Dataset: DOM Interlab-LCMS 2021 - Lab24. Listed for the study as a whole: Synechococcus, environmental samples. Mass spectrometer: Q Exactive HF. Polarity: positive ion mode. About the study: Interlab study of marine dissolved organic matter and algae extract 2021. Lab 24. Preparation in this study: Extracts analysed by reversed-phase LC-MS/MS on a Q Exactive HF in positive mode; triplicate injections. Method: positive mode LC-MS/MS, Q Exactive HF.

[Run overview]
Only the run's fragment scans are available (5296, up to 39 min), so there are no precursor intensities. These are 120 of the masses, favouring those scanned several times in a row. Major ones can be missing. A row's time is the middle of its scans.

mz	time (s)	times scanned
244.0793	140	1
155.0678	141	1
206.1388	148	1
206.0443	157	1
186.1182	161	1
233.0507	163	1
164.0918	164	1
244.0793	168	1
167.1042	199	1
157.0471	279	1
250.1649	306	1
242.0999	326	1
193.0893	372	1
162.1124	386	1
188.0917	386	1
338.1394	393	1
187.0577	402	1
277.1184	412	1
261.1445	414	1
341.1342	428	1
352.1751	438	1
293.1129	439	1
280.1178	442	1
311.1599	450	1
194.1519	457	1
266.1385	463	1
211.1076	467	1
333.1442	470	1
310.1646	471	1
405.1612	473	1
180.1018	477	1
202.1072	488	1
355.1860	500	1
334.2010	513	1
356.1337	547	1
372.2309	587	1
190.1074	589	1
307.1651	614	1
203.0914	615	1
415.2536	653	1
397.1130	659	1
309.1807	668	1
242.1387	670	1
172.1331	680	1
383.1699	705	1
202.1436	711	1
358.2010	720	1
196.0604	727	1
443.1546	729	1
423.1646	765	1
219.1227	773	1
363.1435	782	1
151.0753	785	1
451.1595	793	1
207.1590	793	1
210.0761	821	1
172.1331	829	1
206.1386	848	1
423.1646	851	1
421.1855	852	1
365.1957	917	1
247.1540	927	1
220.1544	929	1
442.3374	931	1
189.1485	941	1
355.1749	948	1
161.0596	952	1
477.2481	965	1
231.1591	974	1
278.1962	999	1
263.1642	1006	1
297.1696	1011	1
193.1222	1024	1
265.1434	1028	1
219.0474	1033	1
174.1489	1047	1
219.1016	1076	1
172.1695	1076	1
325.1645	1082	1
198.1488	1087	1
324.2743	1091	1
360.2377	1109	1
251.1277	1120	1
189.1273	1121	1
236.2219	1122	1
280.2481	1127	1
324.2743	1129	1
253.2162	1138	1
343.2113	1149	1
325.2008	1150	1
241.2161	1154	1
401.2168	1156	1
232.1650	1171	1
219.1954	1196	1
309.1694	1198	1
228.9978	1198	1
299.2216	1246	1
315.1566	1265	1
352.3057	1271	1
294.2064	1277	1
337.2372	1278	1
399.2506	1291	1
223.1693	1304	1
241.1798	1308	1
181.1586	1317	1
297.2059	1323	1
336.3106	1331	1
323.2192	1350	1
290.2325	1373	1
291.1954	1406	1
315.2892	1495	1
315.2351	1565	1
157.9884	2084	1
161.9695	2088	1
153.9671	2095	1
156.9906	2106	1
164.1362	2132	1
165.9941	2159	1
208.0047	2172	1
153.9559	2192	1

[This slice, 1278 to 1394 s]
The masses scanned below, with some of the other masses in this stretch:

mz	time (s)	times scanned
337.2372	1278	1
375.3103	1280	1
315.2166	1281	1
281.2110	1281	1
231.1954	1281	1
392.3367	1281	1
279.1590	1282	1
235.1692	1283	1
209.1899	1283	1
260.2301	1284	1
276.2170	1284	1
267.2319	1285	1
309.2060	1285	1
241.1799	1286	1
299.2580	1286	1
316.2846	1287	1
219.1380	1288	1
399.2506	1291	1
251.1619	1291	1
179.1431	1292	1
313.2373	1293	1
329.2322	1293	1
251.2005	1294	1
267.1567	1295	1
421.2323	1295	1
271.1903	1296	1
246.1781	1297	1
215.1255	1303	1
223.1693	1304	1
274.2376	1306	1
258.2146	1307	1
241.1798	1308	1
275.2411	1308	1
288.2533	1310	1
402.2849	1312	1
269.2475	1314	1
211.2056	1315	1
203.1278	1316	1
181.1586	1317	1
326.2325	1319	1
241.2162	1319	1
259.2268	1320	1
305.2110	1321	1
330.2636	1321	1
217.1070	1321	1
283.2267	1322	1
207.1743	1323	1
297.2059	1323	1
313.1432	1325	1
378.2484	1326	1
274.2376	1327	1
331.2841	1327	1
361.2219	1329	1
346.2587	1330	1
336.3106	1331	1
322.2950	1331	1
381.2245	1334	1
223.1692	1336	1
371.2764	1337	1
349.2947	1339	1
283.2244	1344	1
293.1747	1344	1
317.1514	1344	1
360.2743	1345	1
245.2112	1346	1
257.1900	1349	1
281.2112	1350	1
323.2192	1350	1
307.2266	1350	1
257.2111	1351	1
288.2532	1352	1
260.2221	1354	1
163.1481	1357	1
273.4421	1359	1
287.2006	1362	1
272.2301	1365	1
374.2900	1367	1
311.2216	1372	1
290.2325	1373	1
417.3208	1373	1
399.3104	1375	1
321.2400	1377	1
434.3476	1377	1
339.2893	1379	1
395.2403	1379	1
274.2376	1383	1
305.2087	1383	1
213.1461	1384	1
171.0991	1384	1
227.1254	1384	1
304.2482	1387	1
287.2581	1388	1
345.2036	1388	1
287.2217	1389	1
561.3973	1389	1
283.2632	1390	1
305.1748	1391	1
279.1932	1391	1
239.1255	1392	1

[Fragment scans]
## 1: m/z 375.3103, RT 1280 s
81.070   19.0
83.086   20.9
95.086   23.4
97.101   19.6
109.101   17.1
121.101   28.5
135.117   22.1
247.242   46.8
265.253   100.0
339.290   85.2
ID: Likely the lipid MG 18:0;O (C21H42O5, [M+H]+).
Peaks:
81.070 = C6H9+
83.086 = C6H11+
95.086 = C7H11+
97.101 = C7H13+
109.101 = C8H13+
121.101 = C9H13+
135.117 = C10H15+
247.242 = C18H31+
265.253 = C18H33O+
339.290 = C21H39O3+

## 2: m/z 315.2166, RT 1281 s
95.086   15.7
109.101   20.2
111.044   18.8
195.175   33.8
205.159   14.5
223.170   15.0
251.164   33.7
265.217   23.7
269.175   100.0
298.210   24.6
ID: Ion C17H31O5+, likely [M+H]+ of C17H30O5; structure open.
Peaks:
95.086 = C7H11+
109.101 = C8H13+
111.044 = C6H7O2+
195.175 = C13H23O+
205.159 = C14H21O+
223.170 = C14H23O2+
251.164 = C15H23O3+
269.175 = C15H25O4+

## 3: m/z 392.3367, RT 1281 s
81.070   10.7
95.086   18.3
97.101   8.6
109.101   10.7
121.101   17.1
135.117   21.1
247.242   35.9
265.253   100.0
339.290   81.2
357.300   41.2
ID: Appears at about the same time as scan 1, and together they fit one molecule, C21H42O5, as [M+H]+ there and [M+NH4]+ here. Likely the lipid MG 18:0;O (C21H42O5, [M+NH4]+).
Peaks:
81.070 = C6H9+
95.086 = C7H11+
97.101 = C7H13+
109.101 = C8H13+
121.101 = C9H13+
135.117 = C10H15+
247.242 = C18H31+
265.253 = C18H33O+
339.290 = C21H39O3+
357.300 = C21H41O4+

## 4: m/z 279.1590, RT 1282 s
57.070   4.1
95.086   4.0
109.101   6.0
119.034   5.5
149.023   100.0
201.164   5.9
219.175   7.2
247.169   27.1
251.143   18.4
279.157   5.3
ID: Ion C16H23O4+, likely [M+H]+ of C16H22O4; structure open.
Peaks:
57.070 = C4H9+
109.101 = C8H13+
119.034 = C4H7O4+
149.023 = C8H5O3+
201.164 = C15H21+
279.157 = precursor

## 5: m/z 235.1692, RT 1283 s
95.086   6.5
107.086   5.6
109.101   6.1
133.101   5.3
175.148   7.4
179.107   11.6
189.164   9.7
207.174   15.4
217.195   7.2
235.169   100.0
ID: Ion formula C15H23O2+; adduct and structure open. This scan alone may not settle the call.
Peaks:
95.086 = C7H11+
107.086 = C8H11+
109.101 = C8H13+
133.101 = C10H13+
175.148 = C13H19+
179.107 = C11H15O2+
189.164 = C14H21+
207.174 = C14H23O+
235.169 = precursor

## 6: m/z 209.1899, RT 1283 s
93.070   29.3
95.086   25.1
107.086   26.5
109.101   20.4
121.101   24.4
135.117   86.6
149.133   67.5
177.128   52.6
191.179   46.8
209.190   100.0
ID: Ion C14H25O+, likely [M+H]+ of C14H24O; structure open.
Peaks:
93.070 = C7H9+
95.086 = C7H11+
107.086 = C8H11+
109.101 = C8H13+
121.101 = C9H13+
135.117 = C10H15+
149.133 = C11H17+
191.179 = C14H23+
209.190 = precursor

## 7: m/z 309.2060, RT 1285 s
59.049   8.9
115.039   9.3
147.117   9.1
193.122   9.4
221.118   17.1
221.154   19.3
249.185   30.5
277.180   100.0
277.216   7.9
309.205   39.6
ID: Ion C18H29O4+, likely [M+H]+ of C18H28O4; structure open.
Peaks:
59.049 = C3H7O+
115.039 = C5H7O3+
147.117 = C11H15+
193.122 = C12H17O2+
221.118 = C13H17O3+
221.154 = C14H21O2+
249.185 = C16H25O2+
277.180 = C17H25O3+
309.205 = precursor

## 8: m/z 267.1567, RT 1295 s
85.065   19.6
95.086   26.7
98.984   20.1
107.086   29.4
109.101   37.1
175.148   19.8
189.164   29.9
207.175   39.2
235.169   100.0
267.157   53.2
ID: Ion C13H24NaO4+, likely [M+Na]+ of C13H24O4; structure open. Another ion of the same compound would help confirm this.
Peaks:
85.065 = C5H9O+
95.086 = C7H11+
107.086 = C8H11+
109.101 = C8H13+
175.148 = C13H19+
267.157 = precursor

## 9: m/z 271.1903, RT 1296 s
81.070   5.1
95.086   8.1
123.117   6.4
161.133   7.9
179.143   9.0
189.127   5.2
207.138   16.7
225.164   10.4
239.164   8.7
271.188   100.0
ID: Losses from the precursor: CH4O to 239.164. Low-mass fragments fit 123.117 C9H15+, 95.086 C7H11+, 81.070 C6H9+.

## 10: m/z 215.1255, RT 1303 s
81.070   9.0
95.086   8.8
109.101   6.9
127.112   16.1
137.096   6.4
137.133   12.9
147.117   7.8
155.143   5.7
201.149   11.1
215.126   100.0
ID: No annotation.

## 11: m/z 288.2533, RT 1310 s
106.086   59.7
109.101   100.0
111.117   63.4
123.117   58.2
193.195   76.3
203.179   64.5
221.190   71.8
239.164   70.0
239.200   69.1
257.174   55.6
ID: Ion formula C16H34NO3+; adduct and structure open.
Peaks:
109.101 = C8H13+
111.117 = C8H15+
123.117 = C9H15+
193.195 = C14H25+
203.179 = C15H23+
221.190 = C15H25O+
239.200 = C15H27O2+

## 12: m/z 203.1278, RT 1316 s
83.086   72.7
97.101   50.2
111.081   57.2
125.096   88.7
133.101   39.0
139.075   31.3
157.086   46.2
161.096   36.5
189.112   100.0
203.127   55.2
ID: Tentatively Sebacic acid, O=C(O)CCCCCCCCC(=O)O or a related isomer (C10H18O4, [M+H]+).
Peaks:
83.086 = C6H11+
97.101 = C7H13+
111.081 = C7H11O+
125.096 = C8H13O+
139.075 = C8H11O2+
157.086 = C8H13O3+
189.112 = C9H17O4+
203.127 = precursor
Candidates for C10H18O4 [M+H]+, with the chance of each:
Sebacic acid, O=C(O)CCCCCCCCC(=O)O 18%
COC(=O)CCCCCCCC(=O)O 5%
not listed 77%

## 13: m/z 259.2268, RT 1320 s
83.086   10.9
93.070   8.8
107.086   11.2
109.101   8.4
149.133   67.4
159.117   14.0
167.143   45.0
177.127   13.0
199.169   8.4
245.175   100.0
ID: Ion C15H31O3+, likely [M+H]+ of C15H30O3; structure open. Some main peaks are unassigned, so the spectrum may be mixed.

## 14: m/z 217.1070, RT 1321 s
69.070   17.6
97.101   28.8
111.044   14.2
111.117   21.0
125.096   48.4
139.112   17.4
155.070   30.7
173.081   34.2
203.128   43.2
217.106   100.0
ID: Low-mass fragments fit 173.081 C8H13O4+, 155.070 C8H11O3+, 139.112 C9H15O+, 125.096 C8H13O+, 111.117 C8H15+, 111.044 C6H7O2+, 97.101 C7H13+, 69.070 C5H9+.

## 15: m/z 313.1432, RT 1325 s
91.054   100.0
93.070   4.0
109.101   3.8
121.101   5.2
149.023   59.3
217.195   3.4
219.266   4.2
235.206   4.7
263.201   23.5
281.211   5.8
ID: Tentatively Benzyl butyl phthalate, CCCCOC(=O)c1ccccc1C(=O)OCc1ccccc1 or a related isomer (C19H20O4, [M+H]+).
Peaks:
91.054 = C7H7+
93.070 = C7H9+
121.101 = C9H13+
149.023 = C8H5O3+
Candidates for C19H20O4 [M+H]+, with the chance of each:
Benzyl butyl phthalate, CCCCOC(=O)c1ccccc1C(=O)OCc1ccccc1 12%
not listed 88%

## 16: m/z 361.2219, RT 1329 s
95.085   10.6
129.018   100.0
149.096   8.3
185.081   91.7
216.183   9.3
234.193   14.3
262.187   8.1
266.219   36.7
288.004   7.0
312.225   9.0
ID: Likely Tributyl citrate, CCCCOC(=O)CC(O)(CC(=O)OCCCC)C(=O)OCCCC or a close isomer (C18H32O7, [M+H]+). Likely class: Carboxylic acids and derivatives.
Peaks:
95.085 = C7H11+
129.018 = C5H5O4+
149.096 = C10H13O+
185.081 = C9H13O4+
Candidates for C18H32O7 [M+H]+, with the chance of each:
Tributyl citrate, CCCCOC(=O)CC(O)(CC(=O)OCCCC)C(=O)OCCCC 38%
tris(2-methylpropyl) 2-hydroxypropane-1,2,3-tricarboxylate, CC(C)COC(=O)CC(O)(CC(=O)OCC(C)C)C(=O)OCC(C)C 8%
dibutyl 2-(1-butylperoxyethenyl)-2-hydroxybutanedioate, C=C(OOCCCC)C(O)(CC(=O)OCCCC)C(=O)OCCCC 7%
not listed 47%

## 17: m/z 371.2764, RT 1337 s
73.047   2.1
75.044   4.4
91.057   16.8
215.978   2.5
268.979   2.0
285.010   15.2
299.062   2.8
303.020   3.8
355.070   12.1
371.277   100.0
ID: Ion formula C19H40NaO5+; adduct and structure open. Another ion of the same compound would help confirm this.

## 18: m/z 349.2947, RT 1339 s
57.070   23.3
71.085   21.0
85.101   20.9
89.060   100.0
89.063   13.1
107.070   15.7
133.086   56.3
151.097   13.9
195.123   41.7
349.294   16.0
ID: Tentatively 2-[2-[2-(2-undecoxyethoxy)ethoxy]ethoxy]ethanol, CCCCCCCCCCCOCCOCCOCCOCCO or a related isomer (C19H40O5, [M+H]+). Likely class: Organooxygen compounds.
Peaks:
57.070 = C4H9+
71.085 = C5H11+
85.101 = C6H13+
107.070 = C4H11O3+
151.097 = C6H15O4+
195.123 = C8H19O5+
349.294 = precursor

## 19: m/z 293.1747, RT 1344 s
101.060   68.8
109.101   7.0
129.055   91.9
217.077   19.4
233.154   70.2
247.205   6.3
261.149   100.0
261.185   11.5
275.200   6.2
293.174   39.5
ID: Ion C17H25O4+, likely [M+H]+ of C17H24O4; structure open.
Peaks:
101.060 = C5H9O2+
109.101 = C8H13+
129.055 = C6H9O3+
233.154 = C15H21O2+
261.149 = C16H21O3+
293.174 = precursor
Candidates for C17H24O4 [M+H]+, with the chance of each:
COC(=O)CCCC(=O)c1cc(C(C)C)c(OC)cc1C 11%
methyl 5-(4-ethoxy-2,3,6-trimethylphenyl)-5-oxopentanoate, CCOc1cc(C)c(C(=O)CCCC(=O)OC)c(C)c1C 6%
not listed 83%

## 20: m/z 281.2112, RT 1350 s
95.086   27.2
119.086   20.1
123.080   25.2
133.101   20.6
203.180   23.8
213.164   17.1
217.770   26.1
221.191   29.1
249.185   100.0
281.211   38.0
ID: Ion formula C17H29O3+; adduct and structure open.
Peaks:
95.086 = C7H11+
119.086 = C9H11+
123.080 = C8H11O+
133.101 = C10H13+
203.180 = C15H23+
213.164 = C16H21+
221.191 = C15H25O+
249.185 = C16H25O2+
281.211 = precursor

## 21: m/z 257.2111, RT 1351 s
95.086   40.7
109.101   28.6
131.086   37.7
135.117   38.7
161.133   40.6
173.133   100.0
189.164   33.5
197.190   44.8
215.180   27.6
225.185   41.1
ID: Ion C15H29O3+, likely [M+H]+ of C15H28O3; structure open.
Peaks:
95.086 = C7H11+
109.101 = C8H13+
131.086 = C10H11+
135.117 = C10H15+
161.133 = C12H17+
173.133 = C13H17+
189.164 = C14H21+
197.190 = C13H25O+
225.185 = C14H25O2+

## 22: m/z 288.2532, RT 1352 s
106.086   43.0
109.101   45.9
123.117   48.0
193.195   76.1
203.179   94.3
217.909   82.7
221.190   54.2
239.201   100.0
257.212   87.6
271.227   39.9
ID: Ion formula C16H34NO3+; adduct and structure open.
Peaks:
109.101 = C8H13+
123.117 = C9H15+
193.195 = C14H25+
203.179 = C15H23+
221.190 = C15H25O+
239.201 = C15H27O2+
257.212 = C15H29O3+
271.227 = C16H31O3+

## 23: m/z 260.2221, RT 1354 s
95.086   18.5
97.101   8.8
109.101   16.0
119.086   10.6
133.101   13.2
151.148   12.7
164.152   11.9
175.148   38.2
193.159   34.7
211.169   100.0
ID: Ion formula C14H30NO3+; adduct and structure open.
Peaks:
95.086 = C7H11+
97.101 = C7H13+
109.101 = C8H13+
119.086 = C9H11+
133.101 = C10H13+
151.148 = C11H19+
175.148 = C13H19+
193.159 = C13H21O+
211.169 = C13H23O2+

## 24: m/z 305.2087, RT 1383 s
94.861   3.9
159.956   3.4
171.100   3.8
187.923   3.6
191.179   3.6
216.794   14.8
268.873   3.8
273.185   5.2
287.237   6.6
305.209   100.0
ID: Ion formula C17H30NaO3+; adduct and structure open. Another ion of the same compound would help confirm this.

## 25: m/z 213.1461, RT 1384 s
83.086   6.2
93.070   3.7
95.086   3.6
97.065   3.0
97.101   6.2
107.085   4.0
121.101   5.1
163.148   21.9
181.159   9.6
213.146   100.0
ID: Tentative composition C10H22NaO3+.
Peaks:
83.086 = C6H11+
93.070 = C7H9+
95.086 = C7H11+
97.065 = C6H9O+
97.101 = C7H13+
107.085 = C8H11+
121.101 = C9H13+
213.146 = precursor

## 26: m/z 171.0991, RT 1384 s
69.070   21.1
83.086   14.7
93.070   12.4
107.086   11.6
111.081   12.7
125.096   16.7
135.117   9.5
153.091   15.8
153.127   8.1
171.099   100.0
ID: Not annotated.

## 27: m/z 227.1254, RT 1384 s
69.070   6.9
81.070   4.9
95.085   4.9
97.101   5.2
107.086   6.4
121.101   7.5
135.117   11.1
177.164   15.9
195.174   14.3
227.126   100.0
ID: Ion C10H20NaO4+, likely [M+Na]+ of C10H20O4; structure open.
Peaks:
69.070 = C5H9+
81.070 = C6H9+
95.085 = C7H11+
97.101 = C7H13+
107.086 = C8H11+
121.101 = C9H13+
135.117 = C10H15+
227.126 = precursor

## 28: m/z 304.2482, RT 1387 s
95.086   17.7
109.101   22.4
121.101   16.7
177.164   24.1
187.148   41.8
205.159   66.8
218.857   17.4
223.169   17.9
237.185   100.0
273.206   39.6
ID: Ion C16H34NO4+, likely [M+NH4]+ of C16H30O4; structure open. Likely class: Fatty Acyls.
Peaks:
95.086 = C7H11+
109.101 = C8H13+
121.101 = C9H13+
177.164 = C13H21+
187.148 = C14H19+
205.159 = C14H21O+
223.169 = C14H23O2+
237.185 = C15H25O2+
273.206 = C15H29O4+

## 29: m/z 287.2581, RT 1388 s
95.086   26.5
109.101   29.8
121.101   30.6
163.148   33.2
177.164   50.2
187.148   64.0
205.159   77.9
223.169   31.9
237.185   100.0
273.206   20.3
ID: Ion C17H35O3+, likely [M+H]+ of C17H34O3; structure open. Some main peaks are unassigned, so the spectrum may be mixed.

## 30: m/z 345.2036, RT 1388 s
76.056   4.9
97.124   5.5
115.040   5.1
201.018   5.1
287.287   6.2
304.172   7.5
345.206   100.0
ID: Ion formula C19H30NaO4+; adduct and structure open. Another ion of the same compound would help confirm this.

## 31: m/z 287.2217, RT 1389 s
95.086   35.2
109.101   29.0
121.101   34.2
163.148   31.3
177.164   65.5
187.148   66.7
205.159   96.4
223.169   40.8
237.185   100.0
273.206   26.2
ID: Ion C16H31O4+, likely [M+H]+ of C16H30O4; structure open. Likely class: Fatty Acyls.
Peaks:
95.086 = C7H11+
109.101 = C8H13+
121.101 = C9H13+
177.164 = C13H21+
187.148 = C14H19+
205.159 = C14H21O+
223.169 = C14H23O2+
237.185 = C15H25O2+
273.206 = C15H29O4+
Candidates for C16H30O4 [M+H]+, with the chance of each:
Dimethyl tetradecanedioate, COC(=O)CCCCCCCCCCCCC(=O)OC 13%
not listed 87%

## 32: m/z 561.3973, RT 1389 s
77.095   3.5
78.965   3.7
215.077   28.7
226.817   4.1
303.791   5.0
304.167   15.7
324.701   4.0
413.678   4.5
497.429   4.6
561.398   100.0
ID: Tentative formulas, best first: C28H58NaO9+, score 0.16.

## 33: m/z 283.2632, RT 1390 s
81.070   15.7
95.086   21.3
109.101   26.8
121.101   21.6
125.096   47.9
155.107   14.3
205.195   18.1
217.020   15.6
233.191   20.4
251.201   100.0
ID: Ion C18H35O2+, likely [M+H]+ of C18H34O2; structure open.
Peaks:
81.070 = C6H9+
95.086 = C7H11+
109.101 = C8H13+
121.101 = C9H13+
125.096 = C8H13O+
155.107 = C9H15O2+
205.195 = C15H25+

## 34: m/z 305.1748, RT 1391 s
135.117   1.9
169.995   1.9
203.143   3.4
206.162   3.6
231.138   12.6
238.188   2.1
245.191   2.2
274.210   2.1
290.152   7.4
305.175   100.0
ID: Ion formula C18H25O4+; adduct and structure open. This scan alone may not settle the call.
Peaks:
135.117 = C10H15+
203.143 = C14H19O+
231.138 = C15H19O2+
290.152 = C17H22O4+•
305.175 = precursor

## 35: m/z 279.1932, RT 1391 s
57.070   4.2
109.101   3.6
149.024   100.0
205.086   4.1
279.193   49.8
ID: Ion formula C15H28NaO3+; adduct and structure open. Another ion of the same compound would help confirm this.

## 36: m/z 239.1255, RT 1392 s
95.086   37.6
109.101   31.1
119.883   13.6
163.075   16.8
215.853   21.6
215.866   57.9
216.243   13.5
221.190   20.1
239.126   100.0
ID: Ion formula C11H20NaO4+; adduct and structure open. Another ion of the same compound would help confirm this.

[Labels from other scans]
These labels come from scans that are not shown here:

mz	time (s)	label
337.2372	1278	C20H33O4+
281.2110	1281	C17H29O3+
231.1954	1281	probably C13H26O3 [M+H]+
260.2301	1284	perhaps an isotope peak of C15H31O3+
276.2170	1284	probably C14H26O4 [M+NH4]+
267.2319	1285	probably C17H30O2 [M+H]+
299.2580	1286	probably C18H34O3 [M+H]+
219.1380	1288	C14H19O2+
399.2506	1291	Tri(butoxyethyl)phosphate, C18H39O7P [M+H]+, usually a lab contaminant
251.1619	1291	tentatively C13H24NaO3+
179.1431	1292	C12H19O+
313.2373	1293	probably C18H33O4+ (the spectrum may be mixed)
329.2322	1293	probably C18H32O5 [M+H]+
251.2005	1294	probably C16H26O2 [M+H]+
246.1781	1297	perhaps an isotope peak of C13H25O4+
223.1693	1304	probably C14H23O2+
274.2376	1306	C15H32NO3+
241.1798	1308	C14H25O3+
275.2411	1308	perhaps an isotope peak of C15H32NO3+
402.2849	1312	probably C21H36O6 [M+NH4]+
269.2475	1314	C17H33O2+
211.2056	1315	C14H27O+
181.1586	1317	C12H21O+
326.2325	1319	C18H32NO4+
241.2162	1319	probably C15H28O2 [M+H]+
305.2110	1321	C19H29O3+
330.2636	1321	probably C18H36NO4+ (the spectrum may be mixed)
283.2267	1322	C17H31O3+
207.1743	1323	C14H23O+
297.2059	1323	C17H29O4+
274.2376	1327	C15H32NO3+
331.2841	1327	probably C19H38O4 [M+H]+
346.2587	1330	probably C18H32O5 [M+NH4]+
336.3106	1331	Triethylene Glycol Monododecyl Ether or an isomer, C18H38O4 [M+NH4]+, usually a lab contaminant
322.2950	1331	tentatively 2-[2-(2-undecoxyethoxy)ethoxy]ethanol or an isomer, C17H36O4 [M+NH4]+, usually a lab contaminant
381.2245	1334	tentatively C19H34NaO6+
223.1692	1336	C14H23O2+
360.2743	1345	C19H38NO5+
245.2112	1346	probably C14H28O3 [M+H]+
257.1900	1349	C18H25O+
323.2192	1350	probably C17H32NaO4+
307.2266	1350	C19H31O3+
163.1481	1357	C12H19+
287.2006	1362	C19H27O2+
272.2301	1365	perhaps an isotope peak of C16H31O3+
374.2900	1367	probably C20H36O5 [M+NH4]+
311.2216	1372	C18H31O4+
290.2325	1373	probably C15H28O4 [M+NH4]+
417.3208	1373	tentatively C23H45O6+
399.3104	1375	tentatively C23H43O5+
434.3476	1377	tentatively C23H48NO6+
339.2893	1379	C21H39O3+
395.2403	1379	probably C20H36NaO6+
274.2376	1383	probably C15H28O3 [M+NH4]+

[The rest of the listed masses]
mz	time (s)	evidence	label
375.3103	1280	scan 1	likely MG 18:0;O, C21H42O5 [M+H]+
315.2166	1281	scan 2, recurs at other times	probably C17H30O5 [M+H]+ (perhaps background, or a peak's tail)
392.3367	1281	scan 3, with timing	probably [M+NH4]+ of the molecule that gives 375.3103 (likely MG 18:0;O)
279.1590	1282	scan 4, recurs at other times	probably C16H22O4 [M+H]+ (perhaps background, or a peak's tail)
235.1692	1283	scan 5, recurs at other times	probably C15H23O2+ (perhaps background, or a peak's tail)
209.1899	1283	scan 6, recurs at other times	probably C14H24O [M+H]+ (perhaps background, or a peak's tail)
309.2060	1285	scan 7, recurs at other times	probably C18H28O4 [M+H]+ (perhaps background, or a peak's tail)
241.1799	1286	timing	probably [M+H-H2O]+ of the molecule that gives 276.2170 (C14H26O4)
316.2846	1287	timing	probably [M+NH4]+ of the molecule that gives 299.2580 (C18H34O3)
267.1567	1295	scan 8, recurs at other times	probably C13H24O4 [M+Na]+ (perhaps background, or a peak's tail)
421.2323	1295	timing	probably [M+Na]+ of the molecule that gives 399.2506 (Tri(butoxyethyl)phosphate), usually a lab contaminant
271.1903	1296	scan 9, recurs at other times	no label (perhaps background, or a peak's tail)
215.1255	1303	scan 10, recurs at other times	no label (perhaps background, or a peak's tail)
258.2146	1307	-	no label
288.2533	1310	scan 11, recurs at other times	C16H34NO3+ (perhaps background, or a peak's tail)
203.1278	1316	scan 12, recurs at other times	tentatively Sebacic acid or an isomer, C10H18O4 [M+H]+ (perhaps background, or a peak's tail)
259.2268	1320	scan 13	probably C15H30O3 [M+H]+ (the spectrum may be mixed)
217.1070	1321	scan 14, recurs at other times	no label (perhaps background, or a peak's tail)
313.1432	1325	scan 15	tentatively Benzyl butyl phthalate or an isomer, C19H20O4 [M+H]+, usually a lab contaminant
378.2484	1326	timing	probably [M+NH4]+ of the molecule that gives 361.2219 (likely Tributyl citrate or an isomer), usually a lab contaminant
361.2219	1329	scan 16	likely Tributyl citrate or an isomer, C18H32O7 [M+H]+, usually a lab contaminant
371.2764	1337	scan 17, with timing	probably [M+Na]+ of the molecule that gives 349.2947 (C19H40O5), usually a lab contaminant
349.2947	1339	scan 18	tentatively 2-[2-[2-(2-undecoxyethoxy)ethoxy]ethoxy]ethanol or an isomer, C19H40O5 [M+H]+, usually a lab contaminant
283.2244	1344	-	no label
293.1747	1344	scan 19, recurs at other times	probably C17H24O4 [M+H]+ (perhaps background, or a peak's tail)
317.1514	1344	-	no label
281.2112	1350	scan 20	C17H29O3+
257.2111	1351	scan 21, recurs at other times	probably C15H28O3 [M+H]+ (perhaps background, or a peak's tail)
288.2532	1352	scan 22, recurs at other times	C16H34NO3+ (perhaps background, or a peak's tail)
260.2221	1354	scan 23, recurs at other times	C14H30NO3+ (perhaps background, or a peak's tail)
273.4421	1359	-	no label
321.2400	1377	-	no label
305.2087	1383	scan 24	probably C17H30NaO3+
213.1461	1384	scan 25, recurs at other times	tentatively C10H22NaO3+ (perhaps background, or a peak's tail)
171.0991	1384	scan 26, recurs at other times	no label (perhaps background, or a peak's tail)
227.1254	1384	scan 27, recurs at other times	probably C10H20O4 [M+Na]+ (perhaps background, or a peak's tail)
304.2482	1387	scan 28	probably C16H30O4 [M+NH4]+
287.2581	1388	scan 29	probably C17H34O3 [M+H]+ (the spectrum may be mixed)
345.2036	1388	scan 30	probably C19H30NaO4+
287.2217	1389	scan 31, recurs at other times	probably C16H30O4 [M+H]+ (perhaps background, or a peak's tail)
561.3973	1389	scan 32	no label
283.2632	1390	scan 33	probably C18H34O2 [M+H]+
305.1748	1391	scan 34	probably C18H25O4+
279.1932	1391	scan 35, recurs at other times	probably C15H28NaO3+ (perhaps background, or a peak's tail)
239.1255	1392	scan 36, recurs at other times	probably C11H20NaO4+ (perhaps background, or a peak's tail)

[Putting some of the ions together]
- At 1280 s, 2 masses probably come from one molecule, likely MG 18:0;O (C21H42O5): 375.3103 [M+H]+ and 392.3367 [M+NH4]+.
- At 1284 s, 2 masses probably come from one molecule, C14H26O4: 276.2170 [M+NH4]+ and 241.1799 [M+H-H2O]+.
- At 1286 s, 2 masses probably come from one molecule, C18H34O3: 299.2580 [M+H]+ and 316.2846 [M+NH4]+.
- At 1291 s, 2 masses probably come from one molecule, Tri(butoxyethyl)phosphate (C18H39O7P), usually a lab contaminant: 399.2506 [M+H]+ and 421.2323 [M+Na]+.
- At 1329 s, 2 masses probably come from one molecule, likely Tributyl citrate or an isomer (C18H32O7), usually a lab contaminant: 361.2219 [M+H]+ and 378.2484 [M+NH4]+.
- At 1339 s, 2 masses probably come from one molecule, tentatively 2-[2-[2-(2-undecoxyethoxy)ethoxy]ethoxy]ethanol or an isomer (C19H40O5), usually a lab contaminant: 349.2947 [M+H]+ and 371.2764 [M+Na]+.